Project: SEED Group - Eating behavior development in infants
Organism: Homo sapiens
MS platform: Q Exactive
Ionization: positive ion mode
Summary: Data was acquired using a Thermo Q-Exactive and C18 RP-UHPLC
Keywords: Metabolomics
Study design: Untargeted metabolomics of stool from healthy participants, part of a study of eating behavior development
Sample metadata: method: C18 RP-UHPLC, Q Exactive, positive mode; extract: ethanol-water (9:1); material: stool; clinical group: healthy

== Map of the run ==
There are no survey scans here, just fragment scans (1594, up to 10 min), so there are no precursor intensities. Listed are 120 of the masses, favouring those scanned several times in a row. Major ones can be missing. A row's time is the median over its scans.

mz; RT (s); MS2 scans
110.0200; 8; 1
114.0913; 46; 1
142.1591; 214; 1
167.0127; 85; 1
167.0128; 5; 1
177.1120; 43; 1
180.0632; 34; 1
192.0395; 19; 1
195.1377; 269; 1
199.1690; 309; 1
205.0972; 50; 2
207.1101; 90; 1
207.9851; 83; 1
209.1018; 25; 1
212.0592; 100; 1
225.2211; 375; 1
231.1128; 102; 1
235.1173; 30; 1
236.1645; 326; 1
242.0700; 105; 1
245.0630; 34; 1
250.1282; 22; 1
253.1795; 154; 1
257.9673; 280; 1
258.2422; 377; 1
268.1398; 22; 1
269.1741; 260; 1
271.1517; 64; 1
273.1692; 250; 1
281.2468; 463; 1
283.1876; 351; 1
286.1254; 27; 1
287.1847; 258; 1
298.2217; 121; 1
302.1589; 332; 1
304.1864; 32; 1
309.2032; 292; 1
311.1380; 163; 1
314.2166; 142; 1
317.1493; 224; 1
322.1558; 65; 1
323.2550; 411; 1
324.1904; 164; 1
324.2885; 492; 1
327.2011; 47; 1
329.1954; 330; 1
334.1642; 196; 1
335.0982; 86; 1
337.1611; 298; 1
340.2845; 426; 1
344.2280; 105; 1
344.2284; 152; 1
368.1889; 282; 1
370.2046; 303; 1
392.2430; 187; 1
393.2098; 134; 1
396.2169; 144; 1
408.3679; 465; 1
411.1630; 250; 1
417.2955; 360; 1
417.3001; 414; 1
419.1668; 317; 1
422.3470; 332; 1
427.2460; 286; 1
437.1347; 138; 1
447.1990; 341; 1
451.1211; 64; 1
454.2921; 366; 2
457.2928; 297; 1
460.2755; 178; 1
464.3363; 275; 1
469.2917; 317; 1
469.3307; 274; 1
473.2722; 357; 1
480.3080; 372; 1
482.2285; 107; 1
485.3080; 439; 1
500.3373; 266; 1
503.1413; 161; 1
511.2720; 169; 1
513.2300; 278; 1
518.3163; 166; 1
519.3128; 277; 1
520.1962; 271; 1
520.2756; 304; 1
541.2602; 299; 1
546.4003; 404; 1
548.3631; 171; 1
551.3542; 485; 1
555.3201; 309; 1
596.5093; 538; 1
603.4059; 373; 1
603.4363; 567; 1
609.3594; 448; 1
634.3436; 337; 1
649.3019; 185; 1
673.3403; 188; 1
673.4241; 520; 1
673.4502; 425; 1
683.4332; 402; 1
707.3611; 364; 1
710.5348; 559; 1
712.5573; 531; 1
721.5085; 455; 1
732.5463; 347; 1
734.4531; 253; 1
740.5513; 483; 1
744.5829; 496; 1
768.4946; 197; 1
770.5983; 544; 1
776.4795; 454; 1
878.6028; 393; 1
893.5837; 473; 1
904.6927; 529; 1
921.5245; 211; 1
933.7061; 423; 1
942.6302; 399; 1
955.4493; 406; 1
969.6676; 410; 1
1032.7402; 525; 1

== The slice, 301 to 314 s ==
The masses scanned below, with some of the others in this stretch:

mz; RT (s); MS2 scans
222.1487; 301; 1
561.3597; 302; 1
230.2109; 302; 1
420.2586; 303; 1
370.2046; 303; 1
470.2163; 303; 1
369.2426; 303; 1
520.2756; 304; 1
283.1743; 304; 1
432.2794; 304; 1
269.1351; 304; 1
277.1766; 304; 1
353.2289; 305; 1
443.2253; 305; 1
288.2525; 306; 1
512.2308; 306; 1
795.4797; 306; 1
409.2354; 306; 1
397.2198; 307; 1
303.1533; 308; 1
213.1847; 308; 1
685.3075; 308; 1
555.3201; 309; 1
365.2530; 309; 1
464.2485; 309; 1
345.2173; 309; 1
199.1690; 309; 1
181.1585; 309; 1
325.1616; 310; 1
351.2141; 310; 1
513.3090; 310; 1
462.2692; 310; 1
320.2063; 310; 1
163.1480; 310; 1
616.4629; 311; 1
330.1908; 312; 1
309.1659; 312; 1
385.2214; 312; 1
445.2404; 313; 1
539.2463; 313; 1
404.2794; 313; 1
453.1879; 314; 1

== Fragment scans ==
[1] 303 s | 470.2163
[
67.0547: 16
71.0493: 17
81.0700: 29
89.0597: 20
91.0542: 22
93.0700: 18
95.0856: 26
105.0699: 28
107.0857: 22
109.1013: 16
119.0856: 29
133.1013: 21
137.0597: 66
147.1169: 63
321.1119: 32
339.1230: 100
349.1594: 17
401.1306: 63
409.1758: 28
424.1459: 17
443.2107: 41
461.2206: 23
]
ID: Tentative composition C26H32NO7+. Estimated probability 0.51.
Peaks:
  m/z 339.1230 C20H19O5+
  m/z 321.1119 C20H17O4+
  m/z 147.1169 C11H15+
  m/z 137.0597 C8H9O2+
  m/z 119.0856 C9H11+
  m/z 109.1013 C8H13+
  m/z 107.0857 C8H11+
  m/z 105.0699 C8H9+
  m/z 95.0856 C7H11+
  m/z 93.0700 C7H9+
  m/z 91.0542 C7H7+
  m/z 81.0700 C6H9+
  m/z 71.0493 C4H7O+
  m/z 67.0547 C5H7+

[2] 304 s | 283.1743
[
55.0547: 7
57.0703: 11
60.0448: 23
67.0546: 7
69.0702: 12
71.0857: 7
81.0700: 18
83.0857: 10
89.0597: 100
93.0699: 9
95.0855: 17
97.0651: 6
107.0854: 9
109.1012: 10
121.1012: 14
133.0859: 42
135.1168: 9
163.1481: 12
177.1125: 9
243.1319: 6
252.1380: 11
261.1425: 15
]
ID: [M+H]+ of C12H26O7; best candidate, uncertain: Hexaethylene glycol, OCCOCCOCCOCCOCCOCCO. Estimated probability 0.58.
Peaks:
  m/z 177.1125 C8H17O4+
  m/z 135.1168 C10H15+
  m/z 121.1012 C9H13+
  m/z 109.1012 C8H13+
  m/z 107.0854 C8H11+
  m/z 97.0651 C6H9O+
  m/z 95.0855 C7H11+
  m/z 93.0699 C7H9+
  m/z 89.0597 C4H9O2+
  m/z 83.0857 C6H11+
  m/z 81.0700 C6H9+
  m/z 71.0857 C5H11+
  m/z 69.0702 C5H9+
  m/z 67.0546 C5H7+
  m/z 57.0703 C4H9+
  m/z 55.0547 C4H7+
Possible structures for C12H26O7 [M+H]+ (probability):
  Hexaethylene glycol, OCCOCCOCCOCCOCCOCCO, p=58%
  something else, p=42%

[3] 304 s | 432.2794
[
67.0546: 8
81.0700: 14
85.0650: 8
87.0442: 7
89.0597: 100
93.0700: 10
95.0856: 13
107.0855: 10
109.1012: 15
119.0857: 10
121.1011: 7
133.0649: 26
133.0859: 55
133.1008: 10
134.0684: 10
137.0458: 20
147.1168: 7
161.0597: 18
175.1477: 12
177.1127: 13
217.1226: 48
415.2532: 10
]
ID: [M+NH4]+ of C18H38O10; best candidate, uncertain: Nonaethylene glycol, OCCOCCOCCOCCOCCOCCOCCOCCOCCO. This scan alone may not settle the call. Estimated probability 0.60.
Peaks:
  m/z 415.2532 C18H39O10+ loss of NH3
  m/z 217.1226 C14H17O2+
  m/z 177.1127 C8H17O4+
  m/z 175.1477 C13H19+
  m/z 161.0597 C10H9O2+
  m/z 147.1168 C11H15+
  m/z 133.0649 C9H9O+
  m/z 121.1011 C9H13+
  m/z 119.0857 C9H11+
  m/z 109.1012 C8H13+
  m/z 107.0855 C8H11+
  m/z 95.0856 C7H11+
  m/z 93.0700 C7H9+
  m/z 89.0597 C4H9O2+
  m/z 87.0442 C4H7O2+
  m/z 85.0650 C5H9O+
  m/z 81.0700 C6H9+
  m/z 67.0546 C5H7+
Possible structures for C18H38O10 [M+NH4]+ (probability):
  Nonaethylene glycol, OCCOCCOCCOCCOCCOCCOCCOCCOCCO, p=60%
  something else, p=40%

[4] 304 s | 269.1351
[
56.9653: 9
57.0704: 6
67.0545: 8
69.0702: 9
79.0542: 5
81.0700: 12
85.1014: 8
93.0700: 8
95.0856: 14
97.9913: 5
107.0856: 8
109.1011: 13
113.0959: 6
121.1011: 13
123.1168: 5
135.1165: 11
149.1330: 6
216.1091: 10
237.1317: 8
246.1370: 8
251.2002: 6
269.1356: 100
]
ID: Fragments with one fitting formula: 123.1168 C9H15+, 109.1011 C8H13+, 107.0856 C8H11+, 95.0856 C7H11+, 93.0700 C7H9+, 85.1014 C6H13+, 81.0700 C6H9+, 79.0542 C6H7+, 69.0702 C5H9+, 67.0545 C5H7+, 57.0704 C4H9+. No confident formula. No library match.

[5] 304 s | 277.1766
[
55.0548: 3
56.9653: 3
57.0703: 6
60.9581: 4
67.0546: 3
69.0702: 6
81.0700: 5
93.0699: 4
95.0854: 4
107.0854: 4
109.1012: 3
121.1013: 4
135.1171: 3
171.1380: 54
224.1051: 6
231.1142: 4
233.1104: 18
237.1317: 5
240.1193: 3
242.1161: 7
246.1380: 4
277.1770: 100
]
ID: Tentative composition C15H26NaO3+. Estimated probability 0.69.
Peaks:
  m/z 277.1770 precursor
  m/z 171.1380 C10H19O2+
  m/z 135.1171 C10H15+
  m/z 121.1013 C9H13+
  m/z 109.1012 C8H13+
  m/z 107.0854 C8H11+
  m/z 95.0854 C7H11+
  m/z 93.0699 C7H9+
  m/z 81.0700 C6H9+
  m/z 69.0702 C5H9+
  m/z 67.0546 C5H7+
  m/z 57.0703 C4H9+
  m/z 55.0548 C4H7+
Possible structures for C15H26O3 [M+Na]+ (probability):
  6-Acetoxydihydrotheaspirane, CC(=O)OC1(C)CCCC(C)(C)C12CCC(C)O2, p=47%
  something else, p=53%

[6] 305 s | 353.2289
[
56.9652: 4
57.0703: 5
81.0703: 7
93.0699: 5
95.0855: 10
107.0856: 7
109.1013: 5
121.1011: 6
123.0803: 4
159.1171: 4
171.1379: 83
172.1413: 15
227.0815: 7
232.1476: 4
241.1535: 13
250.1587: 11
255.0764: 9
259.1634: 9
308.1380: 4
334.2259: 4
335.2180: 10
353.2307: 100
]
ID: Precursor loses H2O to 335.2180. Fragments with one fitting formula: 159.1171 C12H15+, 121.1011 C9H13+, 109.1013 C8H13+, 107.0856 C8H11+, 95.0855 C7H11+, 93.0699 C7H9+, 81.0703 C6H9+, 57.0703 C4H9+. No confident formula. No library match.

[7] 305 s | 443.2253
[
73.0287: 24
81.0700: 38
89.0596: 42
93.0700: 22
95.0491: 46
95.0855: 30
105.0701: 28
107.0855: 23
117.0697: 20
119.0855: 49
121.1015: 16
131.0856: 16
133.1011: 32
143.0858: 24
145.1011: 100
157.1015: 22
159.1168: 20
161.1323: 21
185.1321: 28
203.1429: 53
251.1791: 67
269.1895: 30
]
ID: Likely formula C22H34O9 ([M+H]+, ion C22H35O9+). Estimated probability 0.83.
Peaks:
  m/z 269.1895 C19H25O+
  m/z 251.1791 C19H23+
  m/z 203.1429 C14H19O+
  m/z 185.1321 C14H17+
  m/z 161.1323 C12H17+
  m/z 159.1168 C12H15+
  m/z 157.1015 C12H13+
  m/z 145.1011 C11H13+
  m/z 143.0858 C11H11+
  m/z 131.0856 C10H11+
  m/z 121.1015 C9H13+
  m/z 119.0855 C9H11+
  m/z 117.0697 C9H9+
  m/z 107.0855 C8H11+
  m/z 105.0701 C8H9+
  m/z 95.0855 C7H11+
  m/z 95.0491 C6H7O+
  m/z 93.0700 C7H9+
  m/z 89.0596 C4H9O2+
  m/z 81.0700 C6H9+
  m/z 73.0287 C3H5O2+

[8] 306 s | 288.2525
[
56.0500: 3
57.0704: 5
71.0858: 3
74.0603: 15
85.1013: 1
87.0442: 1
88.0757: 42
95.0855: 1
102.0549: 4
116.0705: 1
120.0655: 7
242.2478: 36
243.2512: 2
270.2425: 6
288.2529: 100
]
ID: Likely formula C16H33NO3 ([M+H]+, ion C16H34NO3+). Estimated probability 0.96.
Peaks:
  m/z 288.2529 precursor
  m/z 270.2425 C16H32NO2+ loss of H2O
  m/z 242.2478 C15H32NO+ loss of CH2O2
  m/z 120.0655 C4H10NO3+
  m/z 102.0549 C4H8NO2+
  m/z 88.0757 C4H10NO+
  m/z 74.0603 C3H8NO+
  m/z 71.0858 C5H11+
  m/z 57.0704 C4H9+
  m/z 56.0500 C3H6N+
Possible structures for C16H33NO3 [M+H]+ (probability):
  2-[dodecyl(2-hydroxyethyl)amino]acetic acid, CCCCCCCCCCCCN(CCO)CC(=O)O, p=25%
  something else, p=75%

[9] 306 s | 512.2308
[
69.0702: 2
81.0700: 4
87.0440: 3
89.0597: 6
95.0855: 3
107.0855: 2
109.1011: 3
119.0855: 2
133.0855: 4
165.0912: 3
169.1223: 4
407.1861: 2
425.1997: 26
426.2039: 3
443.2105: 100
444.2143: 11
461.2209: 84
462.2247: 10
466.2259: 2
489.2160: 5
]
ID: Formula candidates: C25H38NO8S+, score 0.64. The first would be C25H37NO8S as [M+H]+. Assuming C25H38NO8S+: peaks explained: 443.2105 C22H35O7S+, 425.1997 C22H33O6S+, 169.1223 C10H17O2+, 89.0597 C4H9O2+, 81.0700 C6H9+. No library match.

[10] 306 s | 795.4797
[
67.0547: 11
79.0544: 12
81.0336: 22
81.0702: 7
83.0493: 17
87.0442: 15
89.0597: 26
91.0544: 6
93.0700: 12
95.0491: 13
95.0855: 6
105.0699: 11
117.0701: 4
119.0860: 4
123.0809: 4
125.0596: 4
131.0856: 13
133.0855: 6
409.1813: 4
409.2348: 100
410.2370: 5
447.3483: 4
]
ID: Tentative composition C48H68NaO8+. Another ion of the same compound would help confirm this. Estimated probability 0.77.
Peaks:
  m/z 447.3483 C28H47O4+
  m/z 409.2348 C24H34NaO4+
  m/z 131.0856 C10H11+
  m/z 125.0596 C7H9O2+
  m/z 123.0809 C8H11O+
  m/z 105.0699 C8H9+
  m/z 95.0855 C7H11+
  m/z 95.0491 C6H7O+
  m/z 93.0700 C7H9+
  m/z 91.0544 C7H7+
  m/z 87.0442 C4H7O2+
  m/z 83.0493 C5H7O+
  m/z 81.0702 C6H9+
  m/z 81.0336 C5H5O+
  m/z 79.0544 C6H7+
  m/z 67.0547 C5H7+

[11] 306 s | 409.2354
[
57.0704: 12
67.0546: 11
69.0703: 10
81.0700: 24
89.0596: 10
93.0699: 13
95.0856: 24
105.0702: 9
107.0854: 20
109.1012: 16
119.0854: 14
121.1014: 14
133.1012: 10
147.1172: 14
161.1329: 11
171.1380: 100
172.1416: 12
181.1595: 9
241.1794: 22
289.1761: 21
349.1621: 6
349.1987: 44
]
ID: Tentatively Bufalin, CC12CCC(O)CC1CCC1C2CCC2(C)C(c3ccc(=O)oc3)CCC12O or a related isomer (C24H34O4, [M+Na]+). Estimated probability 0.62.
Peaks:
  m/z 289.1761 C16H26NaO3+
  m/z 241.1794 C14H25O3+
  m/z 181.1595 C12H21O+
  m/z 171.1380 C10H19O2+
  m/z 161.1329 C12H17+
  m/z 147.1172 C11H15+
  m/z 121.1014 C9H13+
  m/z 119.0854 C9H11+
  m/z 109.1012 C8H13+
  m/z 107.0854 C8H11+
  m/z 105.0702 C8H9+
  m/z 95.0856 C7H11+
  m/z 93.0699 C7H9+
  m/z 81.0700 C6H9+
  m/z 69.0703 C5H9+
  m/z 67.0546 C5H7+
  m/z 57.0704 C4H9+
Possible structures for C24H34O4 [M+Na]+ (probability):
  Bufalin, CC12CCC(O)CC1CCC1C2CCC2(C)C(c3ccc(=O)oc3)CCC12O, p=26%
  something else, p=74%

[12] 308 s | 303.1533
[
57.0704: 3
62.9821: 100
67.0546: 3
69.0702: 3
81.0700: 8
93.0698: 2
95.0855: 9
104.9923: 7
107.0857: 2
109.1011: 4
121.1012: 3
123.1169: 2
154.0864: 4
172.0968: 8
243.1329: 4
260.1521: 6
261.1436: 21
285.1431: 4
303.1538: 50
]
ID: Precursor loses C2H2O to 261.1436. Fragments with one fitting formula: 95.0855 C7H11+, 81.0700 C6H9+. No confident formula. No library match.

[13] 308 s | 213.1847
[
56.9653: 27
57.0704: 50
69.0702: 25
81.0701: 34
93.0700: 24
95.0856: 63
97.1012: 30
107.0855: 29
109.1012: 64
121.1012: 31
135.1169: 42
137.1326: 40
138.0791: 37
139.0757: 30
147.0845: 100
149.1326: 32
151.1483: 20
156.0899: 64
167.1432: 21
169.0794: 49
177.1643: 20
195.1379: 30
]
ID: Composition C13H25O2+; not identified further. Estimated probability 0.98.
Peaks:
  m/z 177.1643 C13H21+ loss of 2 H2O
  m/z 167.1432 C11H19O+ loss of C2H6O
  m/z 151.1483 C11H19+ loss of C2H6O2
  m/z 149.1326 C11H17+
  m/z 137.1326 C10H17+ loss of C3H8O2
  m/z 135.1169 C10H15+
  m/z 109.1012 C8H13+
  m/z 107.0855 C8H11+
  m/z 97.1012 C7H13+
  m/z 95.0856 C7H11+
  m/z 93.0700 C7H9+
  m/z 81.0701 C6H9+
  m/z 69.0702 C5H9+
  m/z 57.0704 C4H9+

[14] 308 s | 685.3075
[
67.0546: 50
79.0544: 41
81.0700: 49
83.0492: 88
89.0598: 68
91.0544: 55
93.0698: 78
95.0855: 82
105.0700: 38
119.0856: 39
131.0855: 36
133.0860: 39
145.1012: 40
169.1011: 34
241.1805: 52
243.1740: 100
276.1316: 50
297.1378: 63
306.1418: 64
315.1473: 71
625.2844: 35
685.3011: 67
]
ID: Fragments with one fitting formula: 169.1011 C13H13+, 145.1012 C11H13+, 131.0855 C10H11+, 119.0856 C9H11+, 105.0700 C8H9+, 95.0855 C7H11+, 93.0698 C7H9+, 91.0544 C7H7+, 89.0598 C4H9O2+, 83.0492 C5H7O+, 81.0700 C6H9+, 79.0544 C6H7+, 67.0546 C5H7+. Commonly read as 91.0544 (benzyl or tropylium), 89.0598 (polyethylene glycol unit), though other structures fit. No confident formula. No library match.

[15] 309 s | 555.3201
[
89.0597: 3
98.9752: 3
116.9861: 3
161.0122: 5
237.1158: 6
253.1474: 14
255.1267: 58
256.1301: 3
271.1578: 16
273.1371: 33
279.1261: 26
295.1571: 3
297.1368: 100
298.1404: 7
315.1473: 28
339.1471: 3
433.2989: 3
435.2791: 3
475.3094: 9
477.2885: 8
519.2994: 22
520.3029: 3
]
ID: Precursor loses 2 H2O to 519.2994. Formula candidates: C26H53O8P2+, score 0.26. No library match.

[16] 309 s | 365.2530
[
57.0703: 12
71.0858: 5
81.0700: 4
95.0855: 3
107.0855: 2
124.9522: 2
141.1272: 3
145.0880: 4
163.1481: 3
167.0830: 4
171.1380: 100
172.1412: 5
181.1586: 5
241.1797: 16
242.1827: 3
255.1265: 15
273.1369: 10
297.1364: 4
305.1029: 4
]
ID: Likely formula C18H36O7 ([M+H]+, ion C18H37O7+). Estimated probability 0.75. Likely class: Fatty Acyls.
Peaks:
  m/z 181.1586 C12H21O+
  m/z 171.1380 C10H19O2+
  m/z 71.0858 C5H11+
  m/z 57.0703 C4H9+
Possible structures for C18H36O7 [M+H]+ (probability):
  CCCCC(CC)C(=O)OCCOCCOCCOCCOCCO, p=38%
  something else, p=62%

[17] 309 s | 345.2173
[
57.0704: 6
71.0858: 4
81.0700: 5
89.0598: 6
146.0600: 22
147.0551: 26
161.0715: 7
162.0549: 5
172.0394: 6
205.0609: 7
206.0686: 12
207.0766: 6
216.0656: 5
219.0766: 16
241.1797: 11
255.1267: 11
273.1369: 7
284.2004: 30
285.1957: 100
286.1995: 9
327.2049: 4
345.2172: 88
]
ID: Likely formula C20H28N2O3 ([M+H]+, ion C20H29N2O3+). Estimated probability 0.83.
Peaks:
  m/z 345.2172 precursor
  m/z 327.2049 C20H27N2O2+ loss of H2O
  m/z 285.1957 C18H25N2O+ loss of C2H4O2
  m/z 284.2004 C19H26NO+ loss of CH3NO2
  m/z 255.1267 C16H17NO2+•
  m/z 241.1797 C14H25O3+
  m/z 219.0766 C11H11N2O3+
  m/z 216.0656 C12H10NO3+
  m/z 207.0766 C10H11N2O3+
  m/z 206.0686 C10H10N2O3+•
  m/z 205.0609 C10H9N2O3+
  m/z 172.0394 C10H6NO2+
  m/z 162.0549 C9H8NO2+
  m/z 161.0715 C9H9N2O+
  m/z 147.0551 C8H7N2O+
  m/z 146.0600 C9H8NO+
  m/z 81.0700 C6H9+
  m/z 57.0704 C4H9+

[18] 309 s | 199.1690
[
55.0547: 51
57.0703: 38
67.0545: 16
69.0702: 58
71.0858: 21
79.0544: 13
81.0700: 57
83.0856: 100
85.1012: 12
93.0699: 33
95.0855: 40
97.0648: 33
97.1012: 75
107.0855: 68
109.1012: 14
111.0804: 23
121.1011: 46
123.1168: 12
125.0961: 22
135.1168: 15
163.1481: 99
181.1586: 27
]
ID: Composition C12H23O2+; not identified further. Estimated probability 1.00.
Peaks:
  m/z 181.1586 C12H21O+ loss of H2O
  m/z 163.1481 C12H19+ loss of 2 H2O
  m/z 135.1168 C10H15+
  m/z 125.0961 C8H13O+ loss of C4H10O
  m/z 123.1168 C9H15+ loss of C3H8O2
  m/z 121.1011 C9H13+
  m/z 111.0804 C7H11O+ loss of C5H12O
  m/z 109.1012 C8H13+ loss of C4H10O2
  m/z 107.0855 C8H11+
  m/z 97.1012 C7H13+
  m/z 97.0648 C6H9O+
  m/z 95.0855 C7H11+
  m/z 93.0699 C7H9+
  m/z 85.1012 C6H13+
  m/z 83.0856 C6H11+
  m/z 81.0700 C6H9+
  m/z 79.0544 C6H7+
  m/z 71.0858 C5H11+
  m/z 69.0702 C5H9+
  m/z 67.0545 C5H7+
  m/z 57.0703 C4H9+
  m/z 55.0547 C4H7+
Possible structures (probability):
  5-Dodecanolide, CCCCCCCC1CCCC(=O)O1 as [M+H]+, p=9%
  3-hydroxylauric acid, CCCCCCCCCC(O)CC(=O)O as [M+H-H2O]+, p=6%
  12-Hydroxy lauric acid, O=C(O)CCCCCCCCCCCO as [M+H-H2O]+, p=4%
  something else, p=81%

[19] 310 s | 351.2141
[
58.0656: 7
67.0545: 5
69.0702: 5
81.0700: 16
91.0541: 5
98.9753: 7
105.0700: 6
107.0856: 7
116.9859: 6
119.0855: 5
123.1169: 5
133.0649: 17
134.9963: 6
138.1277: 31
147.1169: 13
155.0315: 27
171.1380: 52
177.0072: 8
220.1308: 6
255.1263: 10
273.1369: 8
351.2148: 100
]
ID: Tentative composition C20H31O5+. This scan alone may not settle the call. Estimated probability 0.75.
Peaks:
  m/z 351.2148 precursor
  m/z 171.1380 C10H19O2+
  m/z 147.1169 C11H15+
  m/z 133.0649 C9H9O+
  m/z 123.1169 C9H15+
  m/z 119.0855 C9H11+
  m/z 107.0856 C8H11+
  m/z 105.0700 C8H9+
  m/z 91.0541 C7H7+
  m/z 81.0700 C6H9+
  m/z 69.0702 C5H9+
  m/z 67.0545 C5H7+

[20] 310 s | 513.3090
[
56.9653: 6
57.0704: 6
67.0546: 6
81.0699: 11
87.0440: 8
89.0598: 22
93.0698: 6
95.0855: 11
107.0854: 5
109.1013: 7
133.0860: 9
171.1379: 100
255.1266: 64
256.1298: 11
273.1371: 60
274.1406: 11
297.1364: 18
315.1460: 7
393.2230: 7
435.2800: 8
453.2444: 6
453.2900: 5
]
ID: Fragments with one fitting formula: 109.1013 C8H13+, 107.0854 C8H11+, 95.0855 C7H11+, 93.0698 C7H9+, 89.0598 C4H9O2+, 87.0440 C4H7O2+, 81.0699 C6H9+, 67.0546 C5H7+, 57.0704 C4H9+. Commonly read as 89.0598 (polyethylene glycol unit), though other structures fit. No confident formula. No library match.

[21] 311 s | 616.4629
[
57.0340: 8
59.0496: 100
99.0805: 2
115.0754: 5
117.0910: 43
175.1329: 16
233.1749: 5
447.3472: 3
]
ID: [M+NH4]+ of C30H62O11, probably PPG (10), CC(O)COC(C)COC(C)COC(C)COC(C)COC(C)COC(C)COC(C)COC(C)COC(C)CO. Estimated probability 0.81.
Peaks:
  m/z 233.1749 C12H25O4+
  m/z 175.1329 C9H19O3+
  m/z 117.0910 C6H13O2+
  m/z 115.0754 C6H11O2+
  m/z 59.0496 C3H7O+
  m/z 57.0340 C3H5O+
Possible structures for C30H62O11 [M+NH4]+ (probability):
  PPG (10), CC(O)COC(C)COC(C)COC(C)COC(C)COC(C)COC(C)COC(C)COC(C)COC(C)CO, p=81%
  CC(O)COC(C)COC(C)COC(C)COC(C)COCC(C)OCC(C)OCC(C)OCC(C)OCC(C)O, p=6%
  something else, p=13%

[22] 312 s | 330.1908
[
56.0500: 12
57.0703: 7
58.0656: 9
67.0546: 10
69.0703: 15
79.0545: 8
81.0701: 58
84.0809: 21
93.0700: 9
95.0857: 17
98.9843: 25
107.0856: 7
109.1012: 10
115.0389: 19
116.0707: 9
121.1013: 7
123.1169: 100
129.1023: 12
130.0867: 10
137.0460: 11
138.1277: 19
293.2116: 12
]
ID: Likely formula C16H27NO6 ([M+H]+, ion C16H28NO6+). Estimated probability 0.93.
Peaks:
  m/z 138.1277 C9H16N+
  m/z 130.0867 C6H12NO2+
  m/z 123.1169 C9H15+
  m/z 121.1013 C9H13+
  m/z 116.0707 C5H10NO2+
  m/z 115.0389 C5H7O3+
  m/z 109.1012 C8H13+
  m/z 107.0856 C8H11+
  m/z 95.0857 C7H11+
  m/z 93.0700 C7H9+
  m/z 84.0809 C5H10N+
  m/z 81.0701 C6H9+
  m/z 79.0545 C6H7+
  m/z 69.0703 C5H9+
  m/z 67.0546 C5H7+
  m/z 58.0656 C3H8N+
  m/z 57.0703 C4H9+
  m/z 56.0500 C3H6N+

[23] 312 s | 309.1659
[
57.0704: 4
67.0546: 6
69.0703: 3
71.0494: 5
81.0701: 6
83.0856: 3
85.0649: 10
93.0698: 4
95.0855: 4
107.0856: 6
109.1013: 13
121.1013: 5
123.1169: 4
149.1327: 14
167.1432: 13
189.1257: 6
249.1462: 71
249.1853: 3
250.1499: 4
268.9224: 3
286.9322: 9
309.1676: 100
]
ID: Tentative composition C15H26NaO5+. Estimated probability 0.72.
Peaks:
  m/z 309.1676 precursor
  m/z 249.1462 C13H22NaO3+ loss of C2H4O2
  m/z 189.1257 C11H18NaO+
  m/z 167.1432 C11H19O+
  m/z 149.1327 C11H17+
  m/z 123.1169 C9H15+
  m/z 121.1013 C9H13+
  m/z 109.1013 C8H13+
  m/z 107.0856 C8H11+
  m/z 95.0855 C7H11+
  m/z 93.0698 C7H9+
  m/z 85.0649 C5H9O+
  m/z 83.0856 C6H11+
  m/z 81.0701 C6H9+
  m/z 71.0494 C4H7O+
  m/z 67.0546 C5H7+
  m/z 57.0704 C4H9+

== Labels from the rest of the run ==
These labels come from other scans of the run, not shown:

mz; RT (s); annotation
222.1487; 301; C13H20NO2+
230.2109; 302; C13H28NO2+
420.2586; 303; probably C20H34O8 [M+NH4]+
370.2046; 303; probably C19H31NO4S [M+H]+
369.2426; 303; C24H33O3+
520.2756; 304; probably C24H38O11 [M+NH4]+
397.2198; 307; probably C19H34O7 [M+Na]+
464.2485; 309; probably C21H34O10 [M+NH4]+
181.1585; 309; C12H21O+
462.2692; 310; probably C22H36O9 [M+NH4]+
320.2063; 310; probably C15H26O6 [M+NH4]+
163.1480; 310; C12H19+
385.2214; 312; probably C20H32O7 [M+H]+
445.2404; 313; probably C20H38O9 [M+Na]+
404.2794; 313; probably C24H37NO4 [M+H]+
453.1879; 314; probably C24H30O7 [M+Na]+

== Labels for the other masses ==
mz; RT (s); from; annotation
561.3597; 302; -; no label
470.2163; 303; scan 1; tentatively C26H32NO7+
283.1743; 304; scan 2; tentatively Hexaethylene glycol, C12H26O7 [M+H]+, usually a lab contaminant
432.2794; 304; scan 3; tentatively Nonaethylene glycol, C18H38O10 [M+NH4]+, usually a lab contaminant
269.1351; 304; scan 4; no label
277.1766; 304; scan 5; tentatively C15H26NaO3+
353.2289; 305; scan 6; no label
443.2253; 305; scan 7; probably C22H34O9 [M+H]+
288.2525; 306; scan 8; probably C16H33NO3 [M+H]+
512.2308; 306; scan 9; no label
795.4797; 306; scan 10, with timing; probably [2M+Na]+ of the molecule that gives 409.2354 (tentatively Bufalin or an isomer)
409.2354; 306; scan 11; tentatively Bufalin or an isomer, C24H34O4 [M+Na]+
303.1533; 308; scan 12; no label
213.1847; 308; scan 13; C13H25O2+
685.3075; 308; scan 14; no label
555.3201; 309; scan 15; no label
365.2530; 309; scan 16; probably C18H36O7 [M+H]+
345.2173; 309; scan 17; probably C20H28N2O3 [M+H]+
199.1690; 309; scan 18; C12H23O2+
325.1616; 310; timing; probably [M+Na]+ of the molecule that gives 320.2063 (C15H26O6)
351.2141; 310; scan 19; tentatively C20H31O5+
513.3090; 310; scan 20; no label
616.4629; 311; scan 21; likely PPG (10), C30H62O11 [M+NH4]+, usually a lab contaminant
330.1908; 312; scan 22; probably C16H27NO6 [M+H]+
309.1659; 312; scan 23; tentatively C15H26NaO5+
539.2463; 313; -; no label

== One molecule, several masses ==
- At 306 s, 2 masses probably come from one molecule, tentatively Bufalin or an isomer (C24H34O4): 409.2354 [M+Na]+ and 795.4797 [2M+Na]+.
- At 310 s, 2 masses probably come from one molecule, C15H26O6: 320.2063 [M+NH4]+ and 325.1616 [M+Na]+.